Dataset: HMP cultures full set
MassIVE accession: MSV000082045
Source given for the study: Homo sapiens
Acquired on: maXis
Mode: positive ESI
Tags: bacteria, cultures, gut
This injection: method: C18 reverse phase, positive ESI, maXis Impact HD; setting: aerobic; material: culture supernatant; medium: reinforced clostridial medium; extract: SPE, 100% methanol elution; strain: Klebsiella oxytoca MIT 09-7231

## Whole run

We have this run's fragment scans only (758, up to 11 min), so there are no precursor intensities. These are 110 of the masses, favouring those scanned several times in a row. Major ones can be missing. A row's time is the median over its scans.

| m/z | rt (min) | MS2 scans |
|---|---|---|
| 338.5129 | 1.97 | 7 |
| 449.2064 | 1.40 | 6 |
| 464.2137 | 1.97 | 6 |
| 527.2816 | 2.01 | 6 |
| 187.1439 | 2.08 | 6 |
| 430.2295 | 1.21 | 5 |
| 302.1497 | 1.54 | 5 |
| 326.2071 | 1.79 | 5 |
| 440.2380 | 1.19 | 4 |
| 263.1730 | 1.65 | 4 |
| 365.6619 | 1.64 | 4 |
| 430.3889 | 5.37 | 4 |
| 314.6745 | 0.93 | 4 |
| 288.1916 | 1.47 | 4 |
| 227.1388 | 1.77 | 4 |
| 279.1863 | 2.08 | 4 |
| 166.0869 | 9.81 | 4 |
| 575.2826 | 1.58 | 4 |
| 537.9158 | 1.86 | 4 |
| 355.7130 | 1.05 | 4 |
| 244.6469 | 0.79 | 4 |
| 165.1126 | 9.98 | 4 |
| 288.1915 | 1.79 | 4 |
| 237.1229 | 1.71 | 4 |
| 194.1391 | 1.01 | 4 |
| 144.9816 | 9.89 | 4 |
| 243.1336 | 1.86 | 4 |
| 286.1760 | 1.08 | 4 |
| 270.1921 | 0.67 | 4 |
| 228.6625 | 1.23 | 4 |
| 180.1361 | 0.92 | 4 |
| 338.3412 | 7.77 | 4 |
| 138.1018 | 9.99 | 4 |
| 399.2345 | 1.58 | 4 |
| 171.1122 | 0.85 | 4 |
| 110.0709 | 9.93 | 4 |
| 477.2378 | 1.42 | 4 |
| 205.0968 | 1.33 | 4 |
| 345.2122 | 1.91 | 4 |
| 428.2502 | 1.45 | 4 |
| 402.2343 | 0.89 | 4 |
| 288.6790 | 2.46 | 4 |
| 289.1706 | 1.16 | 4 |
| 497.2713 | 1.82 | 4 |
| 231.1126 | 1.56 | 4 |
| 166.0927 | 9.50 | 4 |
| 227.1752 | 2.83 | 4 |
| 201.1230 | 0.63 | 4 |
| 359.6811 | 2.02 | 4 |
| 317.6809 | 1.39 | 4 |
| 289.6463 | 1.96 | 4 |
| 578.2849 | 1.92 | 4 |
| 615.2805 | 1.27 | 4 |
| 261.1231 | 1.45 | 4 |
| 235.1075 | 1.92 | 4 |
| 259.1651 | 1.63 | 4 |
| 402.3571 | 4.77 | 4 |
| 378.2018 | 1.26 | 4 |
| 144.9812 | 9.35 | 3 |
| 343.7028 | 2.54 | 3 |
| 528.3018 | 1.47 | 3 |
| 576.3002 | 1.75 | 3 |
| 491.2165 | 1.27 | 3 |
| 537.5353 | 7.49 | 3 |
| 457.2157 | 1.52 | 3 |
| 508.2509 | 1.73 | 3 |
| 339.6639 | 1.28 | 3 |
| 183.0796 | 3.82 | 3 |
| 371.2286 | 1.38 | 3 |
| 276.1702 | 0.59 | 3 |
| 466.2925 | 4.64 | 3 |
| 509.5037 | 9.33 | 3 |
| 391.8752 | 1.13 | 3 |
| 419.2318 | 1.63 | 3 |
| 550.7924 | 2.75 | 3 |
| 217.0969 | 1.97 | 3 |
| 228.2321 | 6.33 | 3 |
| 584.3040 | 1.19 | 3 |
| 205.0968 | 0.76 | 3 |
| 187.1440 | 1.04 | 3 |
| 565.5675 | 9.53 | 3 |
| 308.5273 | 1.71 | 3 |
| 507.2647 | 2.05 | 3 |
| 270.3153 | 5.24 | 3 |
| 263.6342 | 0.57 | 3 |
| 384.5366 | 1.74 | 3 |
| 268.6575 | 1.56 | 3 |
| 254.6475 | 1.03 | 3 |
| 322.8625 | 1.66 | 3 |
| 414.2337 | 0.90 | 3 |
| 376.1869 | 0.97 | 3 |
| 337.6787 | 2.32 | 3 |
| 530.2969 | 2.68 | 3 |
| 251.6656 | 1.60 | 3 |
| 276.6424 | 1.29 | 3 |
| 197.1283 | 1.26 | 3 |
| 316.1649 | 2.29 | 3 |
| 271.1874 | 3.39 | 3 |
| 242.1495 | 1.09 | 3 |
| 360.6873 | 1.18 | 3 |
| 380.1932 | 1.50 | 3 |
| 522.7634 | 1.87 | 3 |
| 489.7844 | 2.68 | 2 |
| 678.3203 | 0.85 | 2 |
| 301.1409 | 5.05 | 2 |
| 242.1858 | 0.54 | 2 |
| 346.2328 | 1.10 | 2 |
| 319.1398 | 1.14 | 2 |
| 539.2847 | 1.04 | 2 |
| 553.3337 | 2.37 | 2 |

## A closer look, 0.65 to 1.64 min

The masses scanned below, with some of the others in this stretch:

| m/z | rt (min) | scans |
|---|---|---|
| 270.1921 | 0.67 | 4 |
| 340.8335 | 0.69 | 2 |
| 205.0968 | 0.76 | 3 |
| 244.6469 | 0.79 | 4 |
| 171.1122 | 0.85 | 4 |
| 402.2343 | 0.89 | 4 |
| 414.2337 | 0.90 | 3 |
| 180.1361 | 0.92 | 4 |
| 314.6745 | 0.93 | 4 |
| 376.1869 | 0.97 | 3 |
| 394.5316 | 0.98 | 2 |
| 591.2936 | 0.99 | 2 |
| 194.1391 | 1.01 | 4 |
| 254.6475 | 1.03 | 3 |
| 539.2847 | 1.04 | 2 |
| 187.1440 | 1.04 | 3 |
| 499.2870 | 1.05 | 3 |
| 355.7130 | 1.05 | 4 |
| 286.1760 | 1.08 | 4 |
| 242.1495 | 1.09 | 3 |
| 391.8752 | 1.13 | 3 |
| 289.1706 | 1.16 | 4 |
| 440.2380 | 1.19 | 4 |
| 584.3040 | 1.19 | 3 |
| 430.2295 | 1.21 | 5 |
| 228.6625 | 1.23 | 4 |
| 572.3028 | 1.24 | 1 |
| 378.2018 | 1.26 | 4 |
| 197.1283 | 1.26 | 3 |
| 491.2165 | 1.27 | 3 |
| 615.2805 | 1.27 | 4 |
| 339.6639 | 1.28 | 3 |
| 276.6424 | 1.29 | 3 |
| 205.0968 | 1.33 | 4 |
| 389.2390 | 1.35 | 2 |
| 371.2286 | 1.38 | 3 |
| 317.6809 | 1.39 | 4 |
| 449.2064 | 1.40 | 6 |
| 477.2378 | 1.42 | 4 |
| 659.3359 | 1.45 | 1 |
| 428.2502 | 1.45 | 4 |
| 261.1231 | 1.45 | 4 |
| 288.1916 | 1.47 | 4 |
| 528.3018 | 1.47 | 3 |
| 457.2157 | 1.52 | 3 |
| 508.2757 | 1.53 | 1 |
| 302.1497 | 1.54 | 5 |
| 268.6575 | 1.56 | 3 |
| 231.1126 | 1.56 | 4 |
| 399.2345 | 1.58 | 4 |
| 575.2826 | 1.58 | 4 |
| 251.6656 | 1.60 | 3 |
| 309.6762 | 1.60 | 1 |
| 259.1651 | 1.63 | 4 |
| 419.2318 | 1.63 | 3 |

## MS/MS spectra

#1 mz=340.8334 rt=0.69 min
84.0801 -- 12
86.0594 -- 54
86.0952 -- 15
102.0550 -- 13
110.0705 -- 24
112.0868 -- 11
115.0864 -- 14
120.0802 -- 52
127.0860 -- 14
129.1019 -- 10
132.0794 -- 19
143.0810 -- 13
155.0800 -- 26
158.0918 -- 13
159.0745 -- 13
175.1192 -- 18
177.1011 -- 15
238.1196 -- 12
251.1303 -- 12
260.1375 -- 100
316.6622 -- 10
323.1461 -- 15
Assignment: Fragments with one fitting formula: 115.0864 C5H11N2O+, 102.0550 C4H8NO2+, 86.0952 C5H12N+, 86.0594 C4H8NO+, 84.0801 C5H10N+.

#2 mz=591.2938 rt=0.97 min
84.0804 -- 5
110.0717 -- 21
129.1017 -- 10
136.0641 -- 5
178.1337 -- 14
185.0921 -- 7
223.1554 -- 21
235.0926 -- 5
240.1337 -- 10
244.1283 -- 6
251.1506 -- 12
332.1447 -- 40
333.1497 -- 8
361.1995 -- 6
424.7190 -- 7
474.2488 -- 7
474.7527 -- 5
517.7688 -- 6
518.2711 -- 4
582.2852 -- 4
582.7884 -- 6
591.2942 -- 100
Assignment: Fragments with one fitting formula: 84.0804 C5H10N+.

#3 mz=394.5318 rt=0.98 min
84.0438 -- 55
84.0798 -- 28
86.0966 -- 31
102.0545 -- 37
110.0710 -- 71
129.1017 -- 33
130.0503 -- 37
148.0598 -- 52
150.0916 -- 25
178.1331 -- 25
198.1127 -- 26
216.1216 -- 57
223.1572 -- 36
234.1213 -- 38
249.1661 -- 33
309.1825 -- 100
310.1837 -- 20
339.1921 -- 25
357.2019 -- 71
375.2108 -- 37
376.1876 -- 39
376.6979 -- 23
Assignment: Fragments with one fitting formula: 150.0916 C9H12NO+, 130.0503 C5H8NO3+, 102.0545 C4H8NO2+, 86.0966 C5H12N+, 84.0798 C5H10N+, 84.0438 C4H6NO+.

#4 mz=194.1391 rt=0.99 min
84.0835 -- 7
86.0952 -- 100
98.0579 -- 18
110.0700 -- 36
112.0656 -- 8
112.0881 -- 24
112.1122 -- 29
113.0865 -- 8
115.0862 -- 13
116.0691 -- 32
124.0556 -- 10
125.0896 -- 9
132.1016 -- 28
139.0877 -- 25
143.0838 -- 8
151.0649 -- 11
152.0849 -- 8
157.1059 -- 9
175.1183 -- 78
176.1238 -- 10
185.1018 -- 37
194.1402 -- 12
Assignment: Tentative composition C8H20NO4+. This scan alone may not settle the call.

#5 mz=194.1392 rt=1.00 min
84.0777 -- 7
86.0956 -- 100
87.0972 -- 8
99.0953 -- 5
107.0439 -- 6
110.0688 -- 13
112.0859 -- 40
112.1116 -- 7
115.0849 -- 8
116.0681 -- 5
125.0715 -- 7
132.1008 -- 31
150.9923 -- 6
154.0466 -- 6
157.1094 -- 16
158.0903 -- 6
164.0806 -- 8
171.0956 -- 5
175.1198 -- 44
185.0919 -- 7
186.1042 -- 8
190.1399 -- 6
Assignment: Ion C8H20NO4+, likely [M+H]+ of C8H19NO4; structure open. This scan alone may not settle the call.
Peak assignments: 86.0956 = C5H12N+; 112.1116 = C7H14N+; 132.1008 = C6H14NO2+ (loss of C2H6O2)

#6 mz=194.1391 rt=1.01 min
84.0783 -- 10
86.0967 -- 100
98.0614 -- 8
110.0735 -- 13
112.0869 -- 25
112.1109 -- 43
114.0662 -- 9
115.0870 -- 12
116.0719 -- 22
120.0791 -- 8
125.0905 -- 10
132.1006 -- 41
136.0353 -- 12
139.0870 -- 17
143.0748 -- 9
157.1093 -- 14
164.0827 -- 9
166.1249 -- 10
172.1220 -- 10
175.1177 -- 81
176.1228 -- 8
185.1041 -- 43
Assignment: Ion C8H20NO4+, likely [M+H]+ of C8H19NO4; structure open. This scan alone may not settle the call.
Peak assignments: 86.0967 = C5H12N+; 112.1109 = C7H14N+; 132.1006 = C6H14NO2+ (loss of C2H6O2)

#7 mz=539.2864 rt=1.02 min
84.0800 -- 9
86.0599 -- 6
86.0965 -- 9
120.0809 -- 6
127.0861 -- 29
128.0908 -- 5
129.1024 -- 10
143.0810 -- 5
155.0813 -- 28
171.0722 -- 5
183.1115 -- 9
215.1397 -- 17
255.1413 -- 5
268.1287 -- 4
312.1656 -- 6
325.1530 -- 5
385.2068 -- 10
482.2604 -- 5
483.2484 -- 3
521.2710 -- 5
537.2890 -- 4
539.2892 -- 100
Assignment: Fragments with one fitting formula: 86.0965 C5H12N+, 86.0599 C4H8NO+, 84.0800 C5H10N+.

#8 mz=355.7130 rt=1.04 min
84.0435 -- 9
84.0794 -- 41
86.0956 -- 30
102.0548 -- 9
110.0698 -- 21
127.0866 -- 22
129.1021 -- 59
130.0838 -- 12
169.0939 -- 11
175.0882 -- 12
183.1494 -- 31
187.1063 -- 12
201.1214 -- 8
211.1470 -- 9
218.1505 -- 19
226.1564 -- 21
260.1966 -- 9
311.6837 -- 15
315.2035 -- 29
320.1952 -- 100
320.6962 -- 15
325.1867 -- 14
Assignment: Fragments with one fitting formula: 102.0548 C4H8NO2+, 86.0956 C5H12N+, 84.0794 C5H10N+.

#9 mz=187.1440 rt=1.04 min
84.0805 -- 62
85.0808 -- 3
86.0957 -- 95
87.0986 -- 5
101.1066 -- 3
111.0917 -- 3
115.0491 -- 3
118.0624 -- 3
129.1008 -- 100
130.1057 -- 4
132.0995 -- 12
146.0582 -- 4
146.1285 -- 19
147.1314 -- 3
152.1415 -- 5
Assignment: Ion C9H19N2O2+, likely [M+H]+ of C9H18N2O2; structure open.
Peak assignments: 84.0805 = C5H10N+; 86.0957 = C5H12N+

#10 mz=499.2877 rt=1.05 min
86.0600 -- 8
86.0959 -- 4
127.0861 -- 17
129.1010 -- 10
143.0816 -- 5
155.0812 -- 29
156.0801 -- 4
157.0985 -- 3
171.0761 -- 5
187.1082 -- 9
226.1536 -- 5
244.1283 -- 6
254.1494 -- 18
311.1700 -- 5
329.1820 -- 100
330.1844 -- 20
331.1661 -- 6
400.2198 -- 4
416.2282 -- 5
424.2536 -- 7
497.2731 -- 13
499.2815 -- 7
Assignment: Tentative composition C22H39N6O7+.
Peak assignments: 86.0600 = C4H8NO+; 86.0959 = C5H12N+; 127.0861 = C6H11N2O+; 143.0816 = C6H11N2O2+; 155.0812 = C7H11N2O2+; 171.0761 = C7H11N2O3+; 187.1082 = C8H15N2O3+; 226.1536 = C11H20N3O2+; 244.1283 = C10H18N3O4+; 254.1494 = C12H20N3O3+; 311.1700 = C14H23N4O4+; 329.1820 = C14H25N4O5+; 416.2282 = C21H30N5O4+; 424.2536 = C20H34N5O5+ (loss of C2H5NO2); 499.2815 = C22H39N6O7+ precursor

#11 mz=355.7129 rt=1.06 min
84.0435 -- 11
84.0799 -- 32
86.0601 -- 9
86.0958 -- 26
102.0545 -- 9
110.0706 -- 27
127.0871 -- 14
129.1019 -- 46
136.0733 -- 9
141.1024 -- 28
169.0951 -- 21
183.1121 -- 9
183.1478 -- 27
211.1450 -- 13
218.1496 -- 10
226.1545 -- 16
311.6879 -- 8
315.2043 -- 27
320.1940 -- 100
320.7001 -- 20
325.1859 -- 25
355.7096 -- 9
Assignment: Fragments with one fitting formula: 141.1024 C7H13N2O+, 127.0871 C6H11N2O+, 102.0545 C4H8NO2+, 86.0958 C5H12N+, 86.0601 C4H8NO+, 84.0799 C5H10N+.

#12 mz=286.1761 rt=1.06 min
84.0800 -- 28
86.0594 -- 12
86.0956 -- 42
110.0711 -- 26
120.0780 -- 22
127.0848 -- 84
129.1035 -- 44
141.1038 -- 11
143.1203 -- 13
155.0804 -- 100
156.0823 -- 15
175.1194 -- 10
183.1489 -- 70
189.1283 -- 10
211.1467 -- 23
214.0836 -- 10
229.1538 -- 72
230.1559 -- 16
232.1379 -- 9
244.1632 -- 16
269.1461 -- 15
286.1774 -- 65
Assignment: Ion C13H24N3O4+, likely [M+H]+ of C13H23N3O4; structure open.
Peak assignments: 84.0800 = C5H10N+; 86.0594 = C4H8NO+; 86.0956 = C5H12N+; 110.0711 = C5H8N3+; 155.0804 = C7H11N2O2+; 183.1489 = C10H19N2O+; 229.1538 = C11H21N2O3+ (loss of C2H3NO); 244.1632 = C11H22N3O3+ (loss of C2H2O); 286.1774 = C13H24N3O4+ precursor
Chance of each structure for C13H23N3O4 [M+H]+: Gly-Pro-Leu, CC(C)CC(NC(=O)C1CCCN1C(=O)CN)C(=O)O (0.07); Gly-Pro-Ile, CCC(C)C(NC(=O)C1CCCN1C(=O)CN)C(=O)O (0.04); CC(C)CC1NC(=O)C(CCCN)NC(=O)COC1=O (in silico) (0.04); CCC(C)C1NC(=O)C(CCCN)NC(=O)COC1=O (in silico) (0.03); none of these (0.82)

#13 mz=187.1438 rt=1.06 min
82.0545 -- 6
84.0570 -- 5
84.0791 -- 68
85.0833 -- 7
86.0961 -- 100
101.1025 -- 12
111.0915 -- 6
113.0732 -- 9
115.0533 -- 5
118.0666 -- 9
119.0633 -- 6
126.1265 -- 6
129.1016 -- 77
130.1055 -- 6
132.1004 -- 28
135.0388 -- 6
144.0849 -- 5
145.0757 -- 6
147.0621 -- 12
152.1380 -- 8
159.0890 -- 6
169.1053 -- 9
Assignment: Ion C9H19N2O2+, likely [M+H]+ of C9H18N2O2; structure open. This scan alone may not settle the call.
Peak assignments: 86.0961 = C5H12N+; 111.0915 = C6H11N2+ (loss of C3H8O2); 126.1265 = C8H16N+ (loss of CH3NO2); 132.1004 = C6H14NO2+ (loss of C3H5N)

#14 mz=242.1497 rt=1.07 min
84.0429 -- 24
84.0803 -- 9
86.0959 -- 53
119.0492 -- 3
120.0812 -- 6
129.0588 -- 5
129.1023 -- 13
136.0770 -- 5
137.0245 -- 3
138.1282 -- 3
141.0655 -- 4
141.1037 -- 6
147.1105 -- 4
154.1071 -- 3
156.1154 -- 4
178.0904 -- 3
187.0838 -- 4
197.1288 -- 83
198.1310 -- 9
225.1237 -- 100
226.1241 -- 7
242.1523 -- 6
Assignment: [M+H]+ of C11H19N3O3; a weak lead is CC(C)CC1NC(=O)C(CCC(N)=O)NC1=O or something close to it. Class: Carboxylic acids and derivatives.
Peak assignments: 84.0429 = C4H6NO+; 84.0803 = C5H10N+; 86.0959 = C5H12N+; 141.0655 = C6H9N2O2+; 197.1288 = C10H17N2O2+ (loss of CH3NO); 225.1237 = C11H17N2O3+ (loss of NH3)

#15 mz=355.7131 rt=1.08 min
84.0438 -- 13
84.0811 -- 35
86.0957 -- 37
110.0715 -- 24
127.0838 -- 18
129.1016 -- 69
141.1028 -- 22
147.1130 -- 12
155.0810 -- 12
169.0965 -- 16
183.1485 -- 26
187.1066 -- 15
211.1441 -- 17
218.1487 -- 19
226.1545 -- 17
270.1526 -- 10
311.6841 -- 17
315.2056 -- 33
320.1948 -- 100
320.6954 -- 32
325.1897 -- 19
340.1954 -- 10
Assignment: Fragments with one fitting formula: 141.1028 C7H13N2O+, 86.0957 C5H12N+, 84.0811 C5H10N+, 84.0438 C4H6NO+.

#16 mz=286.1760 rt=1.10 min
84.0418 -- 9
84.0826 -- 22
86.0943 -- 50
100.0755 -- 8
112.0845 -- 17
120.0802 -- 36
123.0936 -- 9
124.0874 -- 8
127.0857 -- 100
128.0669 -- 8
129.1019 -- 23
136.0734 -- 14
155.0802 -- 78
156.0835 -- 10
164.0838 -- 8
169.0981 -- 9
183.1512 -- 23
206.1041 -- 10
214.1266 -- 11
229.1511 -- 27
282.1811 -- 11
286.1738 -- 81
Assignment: Ion C13H24N3O4+, likely [M+H]+ of C13H23N3O4; structure open.
Peak assignments: 100.0755 = C5H10NO+; 124.0874 = C6H10N3+; 127.0857 = C6H11N2O+; 155.0802 = C7H11N2O2+; 286.1738 = C13H24N3O4+ precursor
Chance of each structure for C13H23N3O4 [M+H]+: Gly-Pro-Ile, CCC(C)C(NC(=O)C1CCCN1C(=O)CN)C(=O)O (0.14); Gly-Pro-Leu, CC(C)CC(NC(=O)C1CCCN1C(=O)CN)C(=O)O (0.09); CCC(C)C(NC(=O)N1CCCC(C(N)=O)C1)C(=O)O (0.03); none of these (0.74)

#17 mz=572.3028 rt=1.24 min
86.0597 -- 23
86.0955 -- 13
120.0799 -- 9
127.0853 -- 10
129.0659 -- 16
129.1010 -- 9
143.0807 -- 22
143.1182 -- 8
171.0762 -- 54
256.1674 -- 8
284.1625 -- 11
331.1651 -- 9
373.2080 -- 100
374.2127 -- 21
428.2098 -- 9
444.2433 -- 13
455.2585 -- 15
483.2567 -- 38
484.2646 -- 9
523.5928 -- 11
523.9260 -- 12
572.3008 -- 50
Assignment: Fragments with one fitting formula: 143.1182 C7H15N2O+, 143.0807 C6H11N2O2+, 86.0955 C5H12N+, 86.0597 C4H8NO+.

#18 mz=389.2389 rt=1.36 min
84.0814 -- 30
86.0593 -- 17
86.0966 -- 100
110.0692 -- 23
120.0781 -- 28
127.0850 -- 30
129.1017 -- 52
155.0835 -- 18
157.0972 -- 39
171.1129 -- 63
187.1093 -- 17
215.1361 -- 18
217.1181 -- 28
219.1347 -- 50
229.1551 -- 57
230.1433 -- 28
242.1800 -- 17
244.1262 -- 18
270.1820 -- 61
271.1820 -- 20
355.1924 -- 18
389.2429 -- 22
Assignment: Ion C17H33N4O6+, likely [M+H]+ of C17H32N4O6; structure open. Class: Polypeptides. This scan alone may not settle the call.
Peak assignments: 84.0814 = C5H10N+; 86.0593 = C4H8NO+; 86.0966 = C5H12N+; 127.0850 = C6H11N2O+; 157.0972 = C7H13N2O2+; 171.1129 = C8H15N2O2+; 187.1093 = C11H13N3+•; 217.1181 = C9H17N2O4+; 219.1347 = C9H19N2O4+; 229.1551 = C11H21N2O3+; 389.2429 = C17H33N4O6+ precursor

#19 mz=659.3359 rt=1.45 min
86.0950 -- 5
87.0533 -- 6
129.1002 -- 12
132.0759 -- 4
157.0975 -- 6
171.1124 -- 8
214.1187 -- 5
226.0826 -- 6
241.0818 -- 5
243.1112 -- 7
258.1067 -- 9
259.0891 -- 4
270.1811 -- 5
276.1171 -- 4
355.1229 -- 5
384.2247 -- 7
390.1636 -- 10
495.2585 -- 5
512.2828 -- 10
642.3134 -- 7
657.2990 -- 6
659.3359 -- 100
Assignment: Ion C27H47N8O11+, likely [M+H]+ of C27H46N8O11; structure open. This scan alone may not settle the call.
Peak assignments: 86.0950 = C5H12N+; 132.0759 = C4H10N3O2+; 157.0975 = C7H13N2O2+; 171.1124 = C8H15N2O2+; 214.1187 = C9H16N3O3+; 258.1067 = C10H16N3O5+; 270.1811 = C13H24N3O3+; 276.1171 = C10H18N3O6+; 659.3359 = C27H47N8O11+ precursor

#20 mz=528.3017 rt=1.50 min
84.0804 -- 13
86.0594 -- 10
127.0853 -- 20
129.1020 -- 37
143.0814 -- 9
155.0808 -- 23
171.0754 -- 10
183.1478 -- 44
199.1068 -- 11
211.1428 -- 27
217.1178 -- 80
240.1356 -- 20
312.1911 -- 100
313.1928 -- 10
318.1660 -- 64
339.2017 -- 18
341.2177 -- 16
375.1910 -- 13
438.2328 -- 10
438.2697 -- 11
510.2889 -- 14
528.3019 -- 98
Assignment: Ion C24H42N5O8+, likely [M+H]+ of C24H41N5O8; structure open.
Peak assignments: 84.0804 = C5H10N+; 86.0594 = C4H8NO+; 127.0853 = C6H11N2O+; 143.0814 = C6H11N2O2+; 155.0808 = C7H11N2O2+; 171.0754 = C7H11N2O3+; 183.1478 = C10H19N2O+; 199.1068 = C9H15N2O3+; 211.1428 = C11H19N2O2+; 217.1178 = C9H17N2O4+; 312.1911 = C15H26N3O4+; 318.1660 = C13H24N3O6+; 438.2328 = C20H32N5O6+ (loss of C4H10O2); 438.2697 = C21H36N5O5+ (loss of C3H6O3); 510.2889 = C24H40N5O7+ (loss of H2O); 528.3019 = C24H42N5O8+ precursor

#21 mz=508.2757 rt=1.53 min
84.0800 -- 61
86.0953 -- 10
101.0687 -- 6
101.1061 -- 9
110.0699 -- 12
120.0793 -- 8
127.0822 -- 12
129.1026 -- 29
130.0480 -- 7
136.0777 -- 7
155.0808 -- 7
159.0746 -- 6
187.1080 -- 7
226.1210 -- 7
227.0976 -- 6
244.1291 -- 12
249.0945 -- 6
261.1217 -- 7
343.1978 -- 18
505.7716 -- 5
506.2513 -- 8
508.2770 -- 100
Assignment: Fragments with one fitting formula: 101.1061 C5H13N2+, 86.0953 C5H12N+, 84.0800 C5H10N+.

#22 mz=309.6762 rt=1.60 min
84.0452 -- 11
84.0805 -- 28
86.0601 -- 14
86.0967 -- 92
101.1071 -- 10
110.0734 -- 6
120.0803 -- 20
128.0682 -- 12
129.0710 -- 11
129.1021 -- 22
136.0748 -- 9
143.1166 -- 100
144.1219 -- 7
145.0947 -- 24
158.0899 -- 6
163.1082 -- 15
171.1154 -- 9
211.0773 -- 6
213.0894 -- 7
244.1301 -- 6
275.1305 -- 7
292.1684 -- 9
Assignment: Fragments with one fitting formula: 101.1071 C5H13N2+, 86.0967 C5H12N+, 86.0601 C4H8NO+, 84.0805 C5H10N+, 84.0452 C4H6NO+.

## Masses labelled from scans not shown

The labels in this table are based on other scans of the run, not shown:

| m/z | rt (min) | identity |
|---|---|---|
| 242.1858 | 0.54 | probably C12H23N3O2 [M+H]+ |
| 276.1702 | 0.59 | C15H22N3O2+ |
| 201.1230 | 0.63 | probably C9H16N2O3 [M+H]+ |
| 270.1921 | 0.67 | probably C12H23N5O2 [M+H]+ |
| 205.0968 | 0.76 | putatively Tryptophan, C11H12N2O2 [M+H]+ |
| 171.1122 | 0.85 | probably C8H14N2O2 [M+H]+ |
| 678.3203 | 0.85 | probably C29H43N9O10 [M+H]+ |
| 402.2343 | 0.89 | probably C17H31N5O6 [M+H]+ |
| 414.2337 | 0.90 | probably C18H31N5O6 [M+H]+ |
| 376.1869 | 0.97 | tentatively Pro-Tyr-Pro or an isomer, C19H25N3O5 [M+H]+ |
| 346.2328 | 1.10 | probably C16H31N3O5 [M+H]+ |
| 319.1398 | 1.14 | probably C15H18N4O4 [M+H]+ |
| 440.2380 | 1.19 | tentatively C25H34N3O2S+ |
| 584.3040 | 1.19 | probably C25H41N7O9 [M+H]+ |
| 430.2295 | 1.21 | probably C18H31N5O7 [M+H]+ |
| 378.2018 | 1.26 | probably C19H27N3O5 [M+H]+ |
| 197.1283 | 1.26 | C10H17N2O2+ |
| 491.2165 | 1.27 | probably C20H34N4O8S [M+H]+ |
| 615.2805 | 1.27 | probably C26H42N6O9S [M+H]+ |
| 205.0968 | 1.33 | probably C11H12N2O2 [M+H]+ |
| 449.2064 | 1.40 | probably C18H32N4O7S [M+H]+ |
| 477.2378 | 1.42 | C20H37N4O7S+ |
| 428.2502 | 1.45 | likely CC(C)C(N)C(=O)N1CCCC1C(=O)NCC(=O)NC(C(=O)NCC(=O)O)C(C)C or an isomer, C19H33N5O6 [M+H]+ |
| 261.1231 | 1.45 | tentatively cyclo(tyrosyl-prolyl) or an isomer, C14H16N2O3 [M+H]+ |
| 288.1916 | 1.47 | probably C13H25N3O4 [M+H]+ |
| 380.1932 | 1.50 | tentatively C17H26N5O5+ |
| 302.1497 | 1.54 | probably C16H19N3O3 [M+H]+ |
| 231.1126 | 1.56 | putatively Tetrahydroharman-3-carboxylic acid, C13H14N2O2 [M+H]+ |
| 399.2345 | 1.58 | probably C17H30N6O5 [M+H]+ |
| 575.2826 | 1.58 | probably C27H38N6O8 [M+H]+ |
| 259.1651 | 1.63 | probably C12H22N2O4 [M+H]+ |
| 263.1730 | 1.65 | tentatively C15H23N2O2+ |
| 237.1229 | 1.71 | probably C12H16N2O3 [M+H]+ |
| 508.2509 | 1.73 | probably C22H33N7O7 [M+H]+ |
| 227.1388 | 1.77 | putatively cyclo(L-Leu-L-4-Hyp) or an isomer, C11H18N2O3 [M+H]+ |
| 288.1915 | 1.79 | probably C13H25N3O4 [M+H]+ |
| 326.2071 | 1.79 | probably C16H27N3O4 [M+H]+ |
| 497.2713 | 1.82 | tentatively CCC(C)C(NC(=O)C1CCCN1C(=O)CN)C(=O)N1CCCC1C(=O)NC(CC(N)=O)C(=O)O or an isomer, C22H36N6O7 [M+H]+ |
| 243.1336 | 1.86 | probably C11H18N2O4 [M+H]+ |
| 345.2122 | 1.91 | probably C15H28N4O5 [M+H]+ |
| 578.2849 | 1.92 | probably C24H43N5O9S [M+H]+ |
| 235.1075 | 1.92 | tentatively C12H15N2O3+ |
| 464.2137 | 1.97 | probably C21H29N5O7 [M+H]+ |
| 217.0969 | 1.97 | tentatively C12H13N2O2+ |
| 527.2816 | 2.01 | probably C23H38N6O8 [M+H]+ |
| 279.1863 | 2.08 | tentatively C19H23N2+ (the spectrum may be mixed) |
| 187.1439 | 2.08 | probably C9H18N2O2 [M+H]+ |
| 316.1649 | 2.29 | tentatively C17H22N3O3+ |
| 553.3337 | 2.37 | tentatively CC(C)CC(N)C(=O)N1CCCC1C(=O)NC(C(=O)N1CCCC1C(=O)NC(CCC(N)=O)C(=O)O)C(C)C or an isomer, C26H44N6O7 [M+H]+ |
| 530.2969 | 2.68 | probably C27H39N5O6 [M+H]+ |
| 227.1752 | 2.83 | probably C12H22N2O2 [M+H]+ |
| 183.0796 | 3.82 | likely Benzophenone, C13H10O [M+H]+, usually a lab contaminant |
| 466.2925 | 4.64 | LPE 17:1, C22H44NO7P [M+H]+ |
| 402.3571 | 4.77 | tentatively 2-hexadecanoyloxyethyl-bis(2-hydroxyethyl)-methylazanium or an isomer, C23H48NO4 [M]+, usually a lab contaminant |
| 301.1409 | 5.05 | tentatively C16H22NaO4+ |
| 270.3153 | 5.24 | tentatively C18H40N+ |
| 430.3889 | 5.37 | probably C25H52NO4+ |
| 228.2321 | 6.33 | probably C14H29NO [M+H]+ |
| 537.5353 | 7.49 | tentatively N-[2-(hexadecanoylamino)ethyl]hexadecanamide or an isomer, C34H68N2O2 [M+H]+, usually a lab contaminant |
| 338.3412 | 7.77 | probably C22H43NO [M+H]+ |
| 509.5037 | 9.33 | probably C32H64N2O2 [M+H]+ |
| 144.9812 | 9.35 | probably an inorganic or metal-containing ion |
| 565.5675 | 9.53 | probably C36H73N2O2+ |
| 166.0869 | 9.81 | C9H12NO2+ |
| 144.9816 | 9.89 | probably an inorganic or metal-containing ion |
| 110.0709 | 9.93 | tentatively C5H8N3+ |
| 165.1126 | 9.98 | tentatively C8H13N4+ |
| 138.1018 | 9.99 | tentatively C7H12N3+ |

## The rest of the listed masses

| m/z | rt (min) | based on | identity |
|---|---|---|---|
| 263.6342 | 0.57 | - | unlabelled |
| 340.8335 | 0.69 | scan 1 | unlabelled |
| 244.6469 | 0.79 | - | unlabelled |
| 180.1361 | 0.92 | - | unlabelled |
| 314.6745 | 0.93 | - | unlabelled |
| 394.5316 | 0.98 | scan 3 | unlabelled |
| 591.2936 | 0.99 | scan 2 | unlabelled |
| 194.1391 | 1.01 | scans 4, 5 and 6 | probably C8H19NO4 [M+H]+ |
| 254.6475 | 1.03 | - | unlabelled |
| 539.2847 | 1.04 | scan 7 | unlabelled |
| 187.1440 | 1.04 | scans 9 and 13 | probably C9H18N2O2 [M+H]+ |
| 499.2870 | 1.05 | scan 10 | tentatively C22H39N6O7+ |
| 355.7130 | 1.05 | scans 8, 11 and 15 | unlabelled |
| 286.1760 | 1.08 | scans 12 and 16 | probably C13H23N3O4 [M+H]+ |
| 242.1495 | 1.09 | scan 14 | tentatively CC(C)CC1NC(=O)C(CCC(N)=O)NC1=O or an isomer, C11H19N3O3 [M+H]+ |
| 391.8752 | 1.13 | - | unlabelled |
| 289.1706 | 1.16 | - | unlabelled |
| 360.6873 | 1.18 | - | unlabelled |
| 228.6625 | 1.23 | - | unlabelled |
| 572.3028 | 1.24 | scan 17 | unlabelled |
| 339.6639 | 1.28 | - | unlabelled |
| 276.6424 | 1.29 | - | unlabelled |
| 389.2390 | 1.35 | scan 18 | probably C17H32N4O6 [M+H]+ |
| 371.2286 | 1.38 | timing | probably [M+H-H2O]+ of the molecule that gives 389.2390 (C17H32N4O6) |
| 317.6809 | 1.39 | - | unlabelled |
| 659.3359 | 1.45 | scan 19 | probably C27H46N8O11 [M+H]+ |
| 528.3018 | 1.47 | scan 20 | probably C24H41N5O8 [M+H]+ |
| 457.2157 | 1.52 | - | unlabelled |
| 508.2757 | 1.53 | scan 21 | unlabelled |
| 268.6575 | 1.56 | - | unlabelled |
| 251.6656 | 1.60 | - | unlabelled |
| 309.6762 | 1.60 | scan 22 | unlabelled |
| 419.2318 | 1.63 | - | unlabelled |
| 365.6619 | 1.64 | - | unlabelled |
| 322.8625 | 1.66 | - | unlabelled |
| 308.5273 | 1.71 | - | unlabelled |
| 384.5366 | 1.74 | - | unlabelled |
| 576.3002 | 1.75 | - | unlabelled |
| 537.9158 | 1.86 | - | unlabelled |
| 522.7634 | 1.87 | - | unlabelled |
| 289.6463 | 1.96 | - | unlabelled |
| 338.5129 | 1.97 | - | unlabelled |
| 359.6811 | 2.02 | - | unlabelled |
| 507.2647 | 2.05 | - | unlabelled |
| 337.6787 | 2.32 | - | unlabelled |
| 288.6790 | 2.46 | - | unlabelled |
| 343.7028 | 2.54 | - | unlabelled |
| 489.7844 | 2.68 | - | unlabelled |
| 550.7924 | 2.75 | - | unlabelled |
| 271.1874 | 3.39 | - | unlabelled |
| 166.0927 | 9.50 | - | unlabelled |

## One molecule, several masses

- At 1.35 min, 2 masses probably come from one molecule, C17H32N4O6: 389.2390 [M+H]+ and 371.2286 [M+H-H2O]+.